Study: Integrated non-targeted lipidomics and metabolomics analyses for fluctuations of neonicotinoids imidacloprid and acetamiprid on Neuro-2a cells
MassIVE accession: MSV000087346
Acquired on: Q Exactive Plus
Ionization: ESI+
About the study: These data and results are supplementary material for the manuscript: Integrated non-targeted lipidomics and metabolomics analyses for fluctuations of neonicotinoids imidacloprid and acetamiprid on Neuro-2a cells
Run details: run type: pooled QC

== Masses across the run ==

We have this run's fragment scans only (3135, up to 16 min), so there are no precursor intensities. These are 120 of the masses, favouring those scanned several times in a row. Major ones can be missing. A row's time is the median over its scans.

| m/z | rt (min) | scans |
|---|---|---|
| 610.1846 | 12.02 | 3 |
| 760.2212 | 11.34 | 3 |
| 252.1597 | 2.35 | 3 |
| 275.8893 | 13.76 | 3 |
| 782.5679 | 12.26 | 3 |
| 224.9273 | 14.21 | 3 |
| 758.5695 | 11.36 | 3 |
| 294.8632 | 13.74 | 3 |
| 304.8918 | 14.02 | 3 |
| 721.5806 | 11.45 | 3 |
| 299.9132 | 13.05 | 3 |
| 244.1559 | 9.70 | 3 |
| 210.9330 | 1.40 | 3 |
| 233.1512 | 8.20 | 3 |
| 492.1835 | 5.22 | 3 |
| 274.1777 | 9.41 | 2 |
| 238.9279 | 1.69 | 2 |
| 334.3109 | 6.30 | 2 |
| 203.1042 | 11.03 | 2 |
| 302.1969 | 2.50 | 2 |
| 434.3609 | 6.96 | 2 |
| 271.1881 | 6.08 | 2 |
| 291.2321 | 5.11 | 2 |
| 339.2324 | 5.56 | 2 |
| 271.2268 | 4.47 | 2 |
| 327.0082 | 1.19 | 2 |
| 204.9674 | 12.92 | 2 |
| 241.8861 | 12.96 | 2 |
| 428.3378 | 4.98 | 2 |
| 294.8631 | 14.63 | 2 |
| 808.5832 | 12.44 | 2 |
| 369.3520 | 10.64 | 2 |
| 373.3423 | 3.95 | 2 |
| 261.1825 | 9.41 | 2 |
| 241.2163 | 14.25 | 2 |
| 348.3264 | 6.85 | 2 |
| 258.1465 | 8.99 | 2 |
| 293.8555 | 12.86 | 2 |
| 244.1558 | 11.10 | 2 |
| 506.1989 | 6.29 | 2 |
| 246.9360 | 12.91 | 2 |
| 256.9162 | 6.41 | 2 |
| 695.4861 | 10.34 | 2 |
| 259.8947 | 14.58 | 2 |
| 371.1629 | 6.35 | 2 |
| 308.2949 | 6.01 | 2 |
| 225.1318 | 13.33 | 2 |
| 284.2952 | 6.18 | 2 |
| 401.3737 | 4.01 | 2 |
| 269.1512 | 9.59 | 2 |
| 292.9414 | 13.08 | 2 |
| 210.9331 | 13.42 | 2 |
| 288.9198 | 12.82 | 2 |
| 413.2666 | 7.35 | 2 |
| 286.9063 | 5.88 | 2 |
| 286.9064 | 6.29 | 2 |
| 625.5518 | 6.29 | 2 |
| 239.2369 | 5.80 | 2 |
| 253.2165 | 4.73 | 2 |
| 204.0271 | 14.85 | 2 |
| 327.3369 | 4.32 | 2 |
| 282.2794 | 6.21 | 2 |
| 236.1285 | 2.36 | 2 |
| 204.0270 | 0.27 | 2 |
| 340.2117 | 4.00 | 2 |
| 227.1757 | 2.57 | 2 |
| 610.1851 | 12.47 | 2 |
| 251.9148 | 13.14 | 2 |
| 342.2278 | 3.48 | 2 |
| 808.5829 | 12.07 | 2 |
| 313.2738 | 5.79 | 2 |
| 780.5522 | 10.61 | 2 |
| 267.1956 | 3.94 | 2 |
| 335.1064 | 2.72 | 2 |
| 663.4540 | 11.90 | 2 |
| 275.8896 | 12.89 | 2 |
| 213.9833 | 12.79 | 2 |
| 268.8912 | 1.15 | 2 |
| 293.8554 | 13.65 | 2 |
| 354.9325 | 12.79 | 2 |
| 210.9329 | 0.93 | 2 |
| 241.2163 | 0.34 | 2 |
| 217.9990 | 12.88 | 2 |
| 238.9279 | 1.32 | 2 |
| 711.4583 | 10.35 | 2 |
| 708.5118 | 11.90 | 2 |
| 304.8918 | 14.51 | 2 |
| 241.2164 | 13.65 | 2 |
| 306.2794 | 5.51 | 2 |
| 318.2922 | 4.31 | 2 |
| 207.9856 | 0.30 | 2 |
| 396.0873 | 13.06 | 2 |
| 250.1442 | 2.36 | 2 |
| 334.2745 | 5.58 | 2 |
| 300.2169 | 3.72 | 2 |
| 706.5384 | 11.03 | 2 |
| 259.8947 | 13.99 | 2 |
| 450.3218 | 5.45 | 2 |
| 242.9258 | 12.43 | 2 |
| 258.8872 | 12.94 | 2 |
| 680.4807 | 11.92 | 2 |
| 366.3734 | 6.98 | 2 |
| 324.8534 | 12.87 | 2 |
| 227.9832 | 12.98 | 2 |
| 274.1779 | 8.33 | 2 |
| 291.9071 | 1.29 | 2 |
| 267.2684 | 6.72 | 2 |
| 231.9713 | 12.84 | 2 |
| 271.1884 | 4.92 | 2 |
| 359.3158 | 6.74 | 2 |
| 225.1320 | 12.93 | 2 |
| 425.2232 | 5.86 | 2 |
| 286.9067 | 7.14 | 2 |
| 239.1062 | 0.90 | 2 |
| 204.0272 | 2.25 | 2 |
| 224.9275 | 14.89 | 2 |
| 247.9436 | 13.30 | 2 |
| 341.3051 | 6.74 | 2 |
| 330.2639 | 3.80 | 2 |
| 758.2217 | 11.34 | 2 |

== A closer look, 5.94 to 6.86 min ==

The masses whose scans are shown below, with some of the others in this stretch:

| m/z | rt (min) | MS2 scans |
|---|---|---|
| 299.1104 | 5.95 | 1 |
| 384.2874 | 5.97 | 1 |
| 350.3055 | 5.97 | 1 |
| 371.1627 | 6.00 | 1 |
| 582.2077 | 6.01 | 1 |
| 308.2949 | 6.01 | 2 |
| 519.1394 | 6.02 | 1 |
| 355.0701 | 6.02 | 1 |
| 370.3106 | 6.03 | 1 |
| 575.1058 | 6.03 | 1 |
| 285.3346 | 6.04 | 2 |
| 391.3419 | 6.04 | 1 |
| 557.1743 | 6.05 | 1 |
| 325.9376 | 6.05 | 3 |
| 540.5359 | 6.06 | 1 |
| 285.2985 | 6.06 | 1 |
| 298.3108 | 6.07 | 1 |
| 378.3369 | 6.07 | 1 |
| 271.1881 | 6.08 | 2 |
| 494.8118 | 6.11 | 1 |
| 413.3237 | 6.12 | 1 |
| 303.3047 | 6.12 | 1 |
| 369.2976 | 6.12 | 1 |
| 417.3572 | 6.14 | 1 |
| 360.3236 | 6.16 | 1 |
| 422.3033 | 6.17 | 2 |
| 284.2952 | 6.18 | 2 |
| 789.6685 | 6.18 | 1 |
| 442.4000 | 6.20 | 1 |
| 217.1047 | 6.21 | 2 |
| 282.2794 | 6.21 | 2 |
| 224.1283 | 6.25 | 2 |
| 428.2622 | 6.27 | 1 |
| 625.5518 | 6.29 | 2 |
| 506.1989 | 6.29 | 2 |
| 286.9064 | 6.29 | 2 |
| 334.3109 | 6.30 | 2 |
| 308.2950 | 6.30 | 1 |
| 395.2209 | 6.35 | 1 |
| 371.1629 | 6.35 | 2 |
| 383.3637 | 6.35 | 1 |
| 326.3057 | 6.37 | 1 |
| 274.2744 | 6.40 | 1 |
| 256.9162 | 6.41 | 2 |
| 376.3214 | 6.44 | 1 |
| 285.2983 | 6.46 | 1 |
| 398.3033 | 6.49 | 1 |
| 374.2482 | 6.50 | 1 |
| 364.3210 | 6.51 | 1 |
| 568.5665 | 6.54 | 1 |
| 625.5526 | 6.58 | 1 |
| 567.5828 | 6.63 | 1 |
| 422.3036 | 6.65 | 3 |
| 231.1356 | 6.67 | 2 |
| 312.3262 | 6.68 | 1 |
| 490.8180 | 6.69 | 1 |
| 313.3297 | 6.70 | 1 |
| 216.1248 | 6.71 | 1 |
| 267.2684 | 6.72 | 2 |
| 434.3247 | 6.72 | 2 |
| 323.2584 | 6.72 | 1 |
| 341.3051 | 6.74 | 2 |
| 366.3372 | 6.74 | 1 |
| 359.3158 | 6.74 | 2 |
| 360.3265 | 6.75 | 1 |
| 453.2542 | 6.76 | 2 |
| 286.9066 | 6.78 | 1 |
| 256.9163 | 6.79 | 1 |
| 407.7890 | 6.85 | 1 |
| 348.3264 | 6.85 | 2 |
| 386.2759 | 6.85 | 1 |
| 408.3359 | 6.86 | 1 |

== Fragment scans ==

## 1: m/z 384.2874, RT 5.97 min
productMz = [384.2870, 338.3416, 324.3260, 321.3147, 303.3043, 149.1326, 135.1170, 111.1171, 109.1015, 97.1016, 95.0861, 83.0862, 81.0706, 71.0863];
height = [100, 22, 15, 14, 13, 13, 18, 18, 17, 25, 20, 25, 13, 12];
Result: A weak lead: FA 19:3;O amide of pyrrolidine, C23H39NO2, [M+Na]+. This ion alone may not settle the call. (p = 0.52).
Peak formulas, by exact mass:
- 71.0863 C5H11+
- 81.0706 C6H9+
- 83.0862 C6H11+
- 95.0861 C7H11+
- 97.1016 C7H13+
- 109.1015 C8H13+
- 111.1171 C8H15+
- 135.1170 C10H15+
- 149.1326 C11H17+
- 384.2870 C23H39NNaO2+ (precursor)

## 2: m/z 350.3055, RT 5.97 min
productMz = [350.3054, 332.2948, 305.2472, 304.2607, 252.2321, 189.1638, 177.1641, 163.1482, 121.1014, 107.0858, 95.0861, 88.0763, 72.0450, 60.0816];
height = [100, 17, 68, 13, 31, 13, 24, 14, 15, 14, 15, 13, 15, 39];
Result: Composition C22H40NO2+; not identified further. (p = 0.98).
Peak formulas, by exact mass:
- 60.0816 C3H10N+
- 72.0450 C3H6NO+
- 88.0763 C4H10NO+
- 95.0861 C7H11+
- 107.0858 C8H11+
- 121.1014 C9H13+
- 163.1482 C12H19+
- 177.1641 C13H21+
- 189.1638 C14H21+
- 332.2948 C22H38NO+ (H2O lost)
- 350.3054 C22H40NO2+ (precursor)

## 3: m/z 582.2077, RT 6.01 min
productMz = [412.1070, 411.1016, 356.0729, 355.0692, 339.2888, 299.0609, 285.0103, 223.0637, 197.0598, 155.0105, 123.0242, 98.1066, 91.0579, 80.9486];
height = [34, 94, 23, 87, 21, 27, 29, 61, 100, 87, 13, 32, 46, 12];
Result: No formula scored well. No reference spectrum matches.

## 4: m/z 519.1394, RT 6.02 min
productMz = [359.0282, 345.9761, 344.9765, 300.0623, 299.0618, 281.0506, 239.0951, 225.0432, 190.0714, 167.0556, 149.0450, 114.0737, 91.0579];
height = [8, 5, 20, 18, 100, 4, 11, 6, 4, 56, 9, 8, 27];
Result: Likely siloxane background ion. (p = 0.95)

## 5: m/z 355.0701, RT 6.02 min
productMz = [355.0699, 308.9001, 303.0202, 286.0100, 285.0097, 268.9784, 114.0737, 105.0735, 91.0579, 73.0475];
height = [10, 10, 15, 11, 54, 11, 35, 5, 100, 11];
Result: Likely siloxane background ion. (p = 0.95)

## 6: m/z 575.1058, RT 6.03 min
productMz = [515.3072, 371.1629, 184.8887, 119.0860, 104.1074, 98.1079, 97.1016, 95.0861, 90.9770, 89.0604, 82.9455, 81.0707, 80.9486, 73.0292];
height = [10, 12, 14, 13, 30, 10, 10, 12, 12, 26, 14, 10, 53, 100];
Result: Low-mass fragments fit 119.0860 C9H11+, 104.1074 C5H14NO+, 97.1016 C7H13+, 95.0861 C7H11+, 89.0604 C4H9O2+, 81.0707 C6H9+, 73.0292 C3H5O2+. Possible markers: 104.1074 (choline), 89.0604 (polyethylene glycol unit). No formula scored well. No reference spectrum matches.

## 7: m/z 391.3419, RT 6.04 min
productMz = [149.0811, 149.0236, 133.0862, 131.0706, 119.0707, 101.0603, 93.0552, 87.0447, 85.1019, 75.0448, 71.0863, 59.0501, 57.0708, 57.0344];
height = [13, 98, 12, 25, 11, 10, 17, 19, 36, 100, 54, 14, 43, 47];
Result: [M+H]+ of C22H46O5; a weak lead is 3-(3-hexadecoxy-2-hydroxypropoxy)propane-1,2-diol, CCCCCCCCCCCCCCCCOCC(O)COCC(O)CO or something close to it. (p = 0.52). Likely class: Glycerolipids.
Peak formulas, by exact mass:
- 57.0344 C3H5O+
- 57.0708 C4H9+
- 59.0501 C3H7O+
- 71.0863 C5H11+
- 75.0448 C3H7O2+
- 85.1019 C6H13+
- 87.0447 C4H7O2+
- 93.0552 C3H9O3+
- 101.0603 C5H9O2+
- 119.0707 C5H11O3+
- 131.0706 C6H11O3+
- 149.0811 C6H13O4+
Possible structures for C22H46O5 [M+H]+ (probability):
- 3-(3-hexadecoxy-2-hydroxypropoxy)propane-1,2-diol, CCCCCCCCCCCCCCCCOCC(O)COCC(O)CO 0.22
- CC(C)CCCC(C)CCCC(C)CCCOCC(O)COCC(O)CO 0.14
- none of these 0.64

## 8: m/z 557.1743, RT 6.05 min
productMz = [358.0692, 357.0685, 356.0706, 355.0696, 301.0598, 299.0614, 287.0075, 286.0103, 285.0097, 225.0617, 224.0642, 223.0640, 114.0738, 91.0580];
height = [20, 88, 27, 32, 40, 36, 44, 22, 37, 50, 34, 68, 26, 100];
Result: No formula scored well. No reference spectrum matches.

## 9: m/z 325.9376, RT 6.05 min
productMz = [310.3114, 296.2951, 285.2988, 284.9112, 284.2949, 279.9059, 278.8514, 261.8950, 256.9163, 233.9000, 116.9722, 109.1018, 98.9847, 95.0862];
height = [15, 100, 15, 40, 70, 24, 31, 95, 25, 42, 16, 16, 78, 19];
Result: Likely inorganic or metal-containing ion. (p = 0.80)

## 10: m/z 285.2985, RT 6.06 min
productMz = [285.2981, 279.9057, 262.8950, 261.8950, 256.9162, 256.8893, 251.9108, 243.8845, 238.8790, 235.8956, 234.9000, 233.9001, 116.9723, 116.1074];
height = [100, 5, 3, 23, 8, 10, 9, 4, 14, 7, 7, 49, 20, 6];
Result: No formula scored well. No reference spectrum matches.

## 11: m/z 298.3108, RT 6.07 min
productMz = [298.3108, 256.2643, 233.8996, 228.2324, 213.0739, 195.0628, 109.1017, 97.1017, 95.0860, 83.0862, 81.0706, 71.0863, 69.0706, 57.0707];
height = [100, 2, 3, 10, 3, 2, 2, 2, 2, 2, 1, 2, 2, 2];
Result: Likely formula C19H39NO ([M+H]+, ion C19H40NO+). (p = 0.85).
Peak formulas, by exact mass:
- 57.0707 C4H9+
- 69.0706 C5H9+
- 71.0863 C5H11+
- 81.0706 C6H9+
- 83.0862 C6H11+
- 95.0860 C7H11+
- 97.1017 C7H13+
- 109.1017 C8H13+
- 228.2324 C14H30NO+ (C5H10 lost)
- 256.2643 C16H34NO+ (C3H6 lost)
- 298.3108 C19H40NO+ (precursor)

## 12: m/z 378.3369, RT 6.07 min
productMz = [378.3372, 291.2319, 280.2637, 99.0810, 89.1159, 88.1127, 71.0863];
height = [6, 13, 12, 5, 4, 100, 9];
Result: Likely formula C24H43NO2 ([M+H]+, ion C24H44NO2+). (p = 0.82). Likely class: Fatty Acyls.
Peak formulas, by exact mass:
- 71.0863 C5H11+
- 88.1127 C5H14N+
- 99.0810 C6H11O+
- 280.2637 C18H34NO+ (C6H10O lost)
- 291.2319 C19H31O2+ (C5H13N lost)
- 378.3372 C24H44NO2+ (precursor)

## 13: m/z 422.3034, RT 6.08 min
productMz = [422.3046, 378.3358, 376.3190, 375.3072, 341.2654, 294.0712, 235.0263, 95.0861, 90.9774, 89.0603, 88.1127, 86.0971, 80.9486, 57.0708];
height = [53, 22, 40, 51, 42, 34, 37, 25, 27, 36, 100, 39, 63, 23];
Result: Low-mass fragments fit 95.0861 C7H11+, 89.0603 C4H9O2+, 88.1127 C5H14N+, 86.0971 C5H12N+. Possible markers: 89.0603 (polyethylene glycol unit), 86.0971 (leucine or isoleucine immonium). No formula scored well. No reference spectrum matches.

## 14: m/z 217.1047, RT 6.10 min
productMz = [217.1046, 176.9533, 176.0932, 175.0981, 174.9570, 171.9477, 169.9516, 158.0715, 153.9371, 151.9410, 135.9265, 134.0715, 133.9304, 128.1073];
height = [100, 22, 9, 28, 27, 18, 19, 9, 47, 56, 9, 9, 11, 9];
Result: Low-mass fragments fit 134.0715 C7H8N3+. No formula scored well. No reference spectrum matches.

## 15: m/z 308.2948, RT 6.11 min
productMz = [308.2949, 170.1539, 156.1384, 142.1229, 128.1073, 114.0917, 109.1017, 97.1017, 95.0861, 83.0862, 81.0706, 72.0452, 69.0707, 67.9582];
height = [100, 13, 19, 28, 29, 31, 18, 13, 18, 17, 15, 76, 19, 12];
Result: A weak lead: FA 18:2 amide of dimethylamine, C20H37NO, [M+H]+. (p = 0.61).
Peak formulas, by exact mass:
- 69.0707 C5H9+
- 72.0452 C3H6NO+
- 81.0706 C6H9+
- 83.0862 C6H11+
- 95.0861 C7H11+
- 97.1017 C7H13+
- 109.1017 C8H13+
- 114.0917 C6H12NO+
- 128.1073 C7H14NO+
- 142.1229 C8H16NO+
- 156.1384 C9H18NO+
- 170.1539 C10H20NO+
- 308.2949 C20H38NO+ (precursor)

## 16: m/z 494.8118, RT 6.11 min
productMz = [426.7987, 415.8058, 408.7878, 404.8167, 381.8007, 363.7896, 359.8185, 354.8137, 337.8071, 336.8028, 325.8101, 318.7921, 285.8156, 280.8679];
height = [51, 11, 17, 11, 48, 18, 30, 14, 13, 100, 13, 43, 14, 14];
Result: Likely inorganic or metal-containing ion. (p = 0.80)

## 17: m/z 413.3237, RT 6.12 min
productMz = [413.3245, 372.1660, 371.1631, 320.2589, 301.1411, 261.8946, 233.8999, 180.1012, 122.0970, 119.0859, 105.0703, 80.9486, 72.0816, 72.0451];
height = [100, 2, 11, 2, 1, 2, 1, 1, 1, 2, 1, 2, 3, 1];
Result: Comes out with scan 7, and the two masses fit one molecule, C22H46O5, as [M+H]+ there and [M+Na]+ here. That would make the ion C22H46NaO5+.

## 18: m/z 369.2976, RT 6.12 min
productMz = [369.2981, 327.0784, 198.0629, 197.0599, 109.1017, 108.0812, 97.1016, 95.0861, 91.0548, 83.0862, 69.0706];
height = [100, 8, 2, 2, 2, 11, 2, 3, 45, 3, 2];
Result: Low-mass fragments fit 109.1017 C8H13+, 108.0812 C7H10N+, 95.0861 C7H11+, 91.0548 C7H7+, 83.0862 C6H11+. Possible markers: 91.0548 (benzyl or tropylium). No formula scored well. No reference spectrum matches.

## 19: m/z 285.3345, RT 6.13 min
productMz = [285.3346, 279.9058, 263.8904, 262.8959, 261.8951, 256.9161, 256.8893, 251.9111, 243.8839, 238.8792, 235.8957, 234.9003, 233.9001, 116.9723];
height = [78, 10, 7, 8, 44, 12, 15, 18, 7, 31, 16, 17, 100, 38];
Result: Likely inorganic or metal-containing ion. (p = 0.80)

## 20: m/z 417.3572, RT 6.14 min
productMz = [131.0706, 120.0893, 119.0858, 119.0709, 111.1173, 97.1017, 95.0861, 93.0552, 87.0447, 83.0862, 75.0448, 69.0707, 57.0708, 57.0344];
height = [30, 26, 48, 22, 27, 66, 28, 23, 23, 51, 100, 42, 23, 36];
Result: Likely formula C24H48O5 ([M+H]+, ion C24H49O5+). (p = 0.85). Likely class: Glycerolipids.
Peak formulas, by exact mass:
- 57.0344 C3H5O+
- 57.0708 C4H9+
- 69.0707 C5H9+
- 75.0448 C3H7O2+
- 83.0862 C6H11+
- 87.0447 C4H7O2+
- 93.0552 C3H9O3+
- 95.0861 C7H11+
- 97.1017 C7H13+
- 111.1173 C8H15+
- 119.0709 C5H11O3+
- 119.0858 C9H11+
- 131.0706 C6H11O3+
Possible structures for C24H48O5 [M+H]+ (probability):
- CCCCCCCCC=CCCCCCCCCOCC(O)COCC(O)CO 0.44
- CCCCCCCCC=CCCCCCCCCOC(CO)COCC(O)CO 0.12
- none of these 0.44

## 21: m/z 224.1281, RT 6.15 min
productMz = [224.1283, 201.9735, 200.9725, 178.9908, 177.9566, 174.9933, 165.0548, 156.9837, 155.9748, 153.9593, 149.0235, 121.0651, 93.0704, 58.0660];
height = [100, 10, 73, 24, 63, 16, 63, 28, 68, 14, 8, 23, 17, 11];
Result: Ion formula probably C12H18NO3+. Much of the strong signal is not assigned to this ion.

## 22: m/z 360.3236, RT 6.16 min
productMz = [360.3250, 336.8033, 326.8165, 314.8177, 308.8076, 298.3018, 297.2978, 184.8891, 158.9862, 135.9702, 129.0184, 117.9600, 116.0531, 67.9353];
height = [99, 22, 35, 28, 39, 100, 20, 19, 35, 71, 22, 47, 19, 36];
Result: Composition C22H43NNaO+; not identified further. This ion alone may not settle the call. Much of the strong signal is not assigned to this ion.

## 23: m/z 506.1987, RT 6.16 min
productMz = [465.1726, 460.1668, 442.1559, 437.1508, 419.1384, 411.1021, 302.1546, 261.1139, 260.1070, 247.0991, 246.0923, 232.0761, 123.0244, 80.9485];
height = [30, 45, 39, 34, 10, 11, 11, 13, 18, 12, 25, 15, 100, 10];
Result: No formula scored well. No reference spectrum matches.

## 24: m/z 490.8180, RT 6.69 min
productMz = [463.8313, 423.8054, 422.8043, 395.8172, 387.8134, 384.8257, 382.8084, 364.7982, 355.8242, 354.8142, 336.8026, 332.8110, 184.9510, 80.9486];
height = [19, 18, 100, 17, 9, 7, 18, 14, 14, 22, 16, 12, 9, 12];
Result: Likely inorganic or metal-containing ion. (p = 0.80)

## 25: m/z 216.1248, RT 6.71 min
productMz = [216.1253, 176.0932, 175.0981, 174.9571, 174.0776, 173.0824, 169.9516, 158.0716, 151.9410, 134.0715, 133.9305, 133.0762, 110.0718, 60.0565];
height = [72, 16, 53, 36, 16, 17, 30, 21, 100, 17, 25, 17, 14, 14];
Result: Ion formula probably C11H14N5+. This spectrum alone may not be enough to confirm it. (p = 0.80).
Peak formulas, by exact mass:
- 110.0718 C5H8N3+
- 133.0762 C8H9N2+ (C3H5N3 lost)
- 134.0715 C7H8N3+ (C4H6N2 lost)
- 158.0716 C9H8N3+ (C2H6N2 lost)
- 173.0824 C9H9N4+ (C2H5N lost)
- 174.0776 C8H8N5+ (C3H6 lost)
- 175.0981 C9H11N4+ (C2H3N lost)
- 176.0932 C8H10N5+ (C3H4 lost)
- 216.1253 C11H14N5+ (precursor)

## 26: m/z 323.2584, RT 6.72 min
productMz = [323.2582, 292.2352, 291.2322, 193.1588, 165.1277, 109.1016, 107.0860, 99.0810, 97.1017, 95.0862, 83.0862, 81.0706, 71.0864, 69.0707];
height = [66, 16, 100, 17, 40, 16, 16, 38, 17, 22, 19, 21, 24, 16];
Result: Mass differences fit CH4O to 291.2322. Low-mass fragments fit 165.1277 C11H17O+, 109.1016 C8H13+, 107.0860 C8H11+, 99.0810 C6H11O+, 97.1017 C7H13+, 95.0862 C7H11+, 83.0862 C6H11+, 81.0706 C6H9+, 71.0864 C5H11+, 69.0707 C5H9+. No formula scored well. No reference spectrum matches.

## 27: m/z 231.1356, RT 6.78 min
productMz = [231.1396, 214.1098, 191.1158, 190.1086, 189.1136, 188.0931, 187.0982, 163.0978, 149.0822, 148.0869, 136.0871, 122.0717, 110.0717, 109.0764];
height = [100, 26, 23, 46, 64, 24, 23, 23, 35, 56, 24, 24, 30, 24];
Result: Mass differences fit NH3 to 214.1098. Low-mass fragments fit 148.0869 C8H10N3+, 136.0871 C7H10N3+, 122.0717 C6H8N3+, 110.0717 C5H8N3+, 109.0764 C6H9N2+. Possible markers: 110.0717 (histidine immonium). No formula scored well. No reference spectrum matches.

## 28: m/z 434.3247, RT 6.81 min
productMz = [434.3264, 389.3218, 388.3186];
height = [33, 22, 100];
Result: Ion formula probably C24H45NNaO4+. This ion alone may not settle the call. (p = 0.84).
Peak formulas, by exact mass:
- 388.3186 C23H43NNaO2+ (CH2O2 lost)
- 434.3264 C24H45NNaO4+ (precursor)

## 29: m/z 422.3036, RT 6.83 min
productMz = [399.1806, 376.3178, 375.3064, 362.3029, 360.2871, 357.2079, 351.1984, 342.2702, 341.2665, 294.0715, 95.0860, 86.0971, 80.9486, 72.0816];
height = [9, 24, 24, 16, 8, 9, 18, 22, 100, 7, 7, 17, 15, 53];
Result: Low-mass fragments fit 95.0860 C7H11+, 86.0971 C5H12N+, 72.0816 C4H10N+. Possible markers: 86.0971 (leucine or isoleucine immonium). No formula scored well. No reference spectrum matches.

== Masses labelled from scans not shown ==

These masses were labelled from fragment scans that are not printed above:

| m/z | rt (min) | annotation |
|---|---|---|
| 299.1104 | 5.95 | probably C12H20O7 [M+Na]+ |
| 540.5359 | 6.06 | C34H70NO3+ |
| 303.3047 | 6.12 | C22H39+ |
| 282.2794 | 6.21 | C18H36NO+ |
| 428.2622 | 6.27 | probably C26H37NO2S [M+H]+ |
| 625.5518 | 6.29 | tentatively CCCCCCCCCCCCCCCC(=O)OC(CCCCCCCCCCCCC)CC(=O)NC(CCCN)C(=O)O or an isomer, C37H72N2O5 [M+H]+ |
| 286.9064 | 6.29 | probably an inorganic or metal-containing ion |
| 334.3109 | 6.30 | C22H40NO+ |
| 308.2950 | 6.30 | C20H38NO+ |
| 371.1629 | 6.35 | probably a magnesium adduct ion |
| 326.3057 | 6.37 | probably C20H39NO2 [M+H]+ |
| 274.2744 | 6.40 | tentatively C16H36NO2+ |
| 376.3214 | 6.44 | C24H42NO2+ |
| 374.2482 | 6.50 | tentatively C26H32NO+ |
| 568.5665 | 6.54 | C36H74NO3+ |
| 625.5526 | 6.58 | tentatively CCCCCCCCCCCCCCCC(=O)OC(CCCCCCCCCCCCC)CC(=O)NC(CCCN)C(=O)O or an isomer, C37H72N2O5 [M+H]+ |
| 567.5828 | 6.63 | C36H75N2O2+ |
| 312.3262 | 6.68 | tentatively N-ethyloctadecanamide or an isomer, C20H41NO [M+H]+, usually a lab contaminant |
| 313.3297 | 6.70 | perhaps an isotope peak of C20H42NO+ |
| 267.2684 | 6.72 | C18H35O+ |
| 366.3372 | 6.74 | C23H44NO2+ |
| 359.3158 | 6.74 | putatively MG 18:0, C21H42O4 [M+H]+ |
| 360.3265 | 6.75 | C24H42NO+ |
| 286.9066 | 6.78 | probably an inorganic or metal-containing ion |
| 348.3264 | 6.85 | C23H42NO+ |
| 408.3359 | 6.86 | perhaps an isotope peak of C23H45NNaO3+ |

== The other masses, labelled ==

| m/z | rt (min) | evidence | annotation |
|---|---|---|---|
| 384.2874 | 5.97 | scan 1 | tentatively FA 19:3;O amide of pyrrolidine, C23H39NO2 [M+Na]+ |
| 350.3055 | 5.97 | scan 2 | C22H40NO2+ |
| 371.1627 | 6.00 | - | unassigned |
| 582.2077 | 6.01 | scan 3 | unassigned |
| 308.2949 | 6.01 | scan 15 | tentatively FA 18:2 amide of dimethylamine, C20H37NO [M+H]+ |
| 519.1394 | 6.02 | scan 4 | probably a siloxane background ion |
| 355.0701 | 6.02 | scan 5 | probably a siloxane background ion |
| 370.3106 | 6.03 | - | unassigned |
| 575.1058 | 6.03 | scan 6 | unassigned |
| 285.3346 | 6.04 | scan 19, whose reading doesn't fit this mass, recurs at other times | unassigned (perhaps background, or a peak's tail) |
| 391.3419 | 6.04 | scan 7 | tentatively 3-(3-hexadecoxy-2-hydroxypropoxy)propane-1,2-diol or an isomer, C22H46O5 [M+H]+, usually a lab contaminant |
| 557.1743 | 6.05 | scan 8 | unassigned |
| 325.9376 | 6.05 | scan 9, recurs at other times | probably an inorganic or metal-containing ion (perhaps background, or a peak's tail) |
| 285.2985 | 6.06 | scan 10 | unassigned |
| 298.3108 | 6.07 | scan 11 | probably C19H39NO [M+H]+ |
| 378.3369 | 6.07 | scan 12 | probably C24H43NO2 [M+H]+ |
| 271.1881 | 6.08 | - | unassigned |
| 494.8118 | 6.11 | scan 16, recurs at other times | probably an inorganic or metal-containing ion (perhaps background, or a peak's tail) |
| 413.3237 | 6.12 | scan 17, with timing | probably [M+Na]+ of the molecule that gives 391.3419 (C22H46O5), usually a lab contaminant |
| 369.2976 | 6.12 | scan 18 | unassigned |
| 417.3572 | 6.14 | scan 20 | probably C24H48O5 [M+H]+ |
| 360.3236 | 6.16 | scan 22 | probably C22H43NNaO+ (the spectrum may be mixed) |
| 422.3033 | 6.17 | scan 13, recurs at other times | unassigned (perhaps background, or a peak's tail) |
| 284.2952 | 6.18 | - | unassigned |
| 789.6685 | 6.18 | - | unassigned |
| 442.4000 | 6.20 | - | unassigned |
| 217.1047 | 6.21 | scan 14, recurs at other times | unassigned (perhaps background, or a peak's tail) |
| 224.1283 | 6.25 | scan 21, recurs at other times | tentatively C12H18NO3+ (the spectrum may be mixed) (perhaps background, or a peak's tail) |
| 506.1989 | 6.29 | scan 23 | unassigned |
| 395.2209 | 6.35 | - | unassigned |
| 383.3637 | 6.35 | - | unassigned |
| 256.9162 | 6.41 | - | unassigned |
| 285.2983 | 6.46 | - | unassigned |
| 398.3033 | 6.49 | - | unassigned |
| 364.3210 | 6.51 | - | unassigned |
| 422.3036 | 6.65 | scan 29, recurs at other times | unassigned (perhaps background, or a peak's tail) |
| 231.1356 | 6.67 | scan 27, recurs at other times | unassigned (perhaps background, or a peak's tail) |
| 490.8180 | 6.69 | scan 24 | probably an inorganic or metal-containing ion |
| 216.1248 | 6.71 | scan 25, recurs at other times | tentatively C11H14N5+ (perhaps background, or a peak's tail) |
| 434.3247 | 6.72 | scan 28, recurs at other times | tentatively C24H45NNaO4+ (perhaps background, or a peak's tail) |
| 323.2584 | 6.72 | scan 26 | unassigned |
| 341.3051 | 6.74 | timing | probably [M+H-H2O]+ of the molecule that gives 359.3158 (putatively MG 18:0) |
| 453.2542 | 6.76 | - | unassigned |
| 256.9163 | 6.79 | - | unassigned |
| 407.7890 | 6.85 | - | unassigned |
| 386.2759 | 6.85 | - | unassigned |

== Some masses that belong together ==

- At 6.04 min, 2 masses probably come from one molecule, tentatively 3-(3-hexadecoxy-2-hydroxypropoxy)propane-1,2-diol or an isomer (C22H46O5), usually a lab contaminant: 391.3419 [M+H]+ and 413.3237 [M+Na]+.
- At 6.74 min, 2 masses probably come from one molecule, putatively MG 18:0 (C21H42O4): 359.3158 [M+H]+ and 341.3051 [M+H-H2O]+.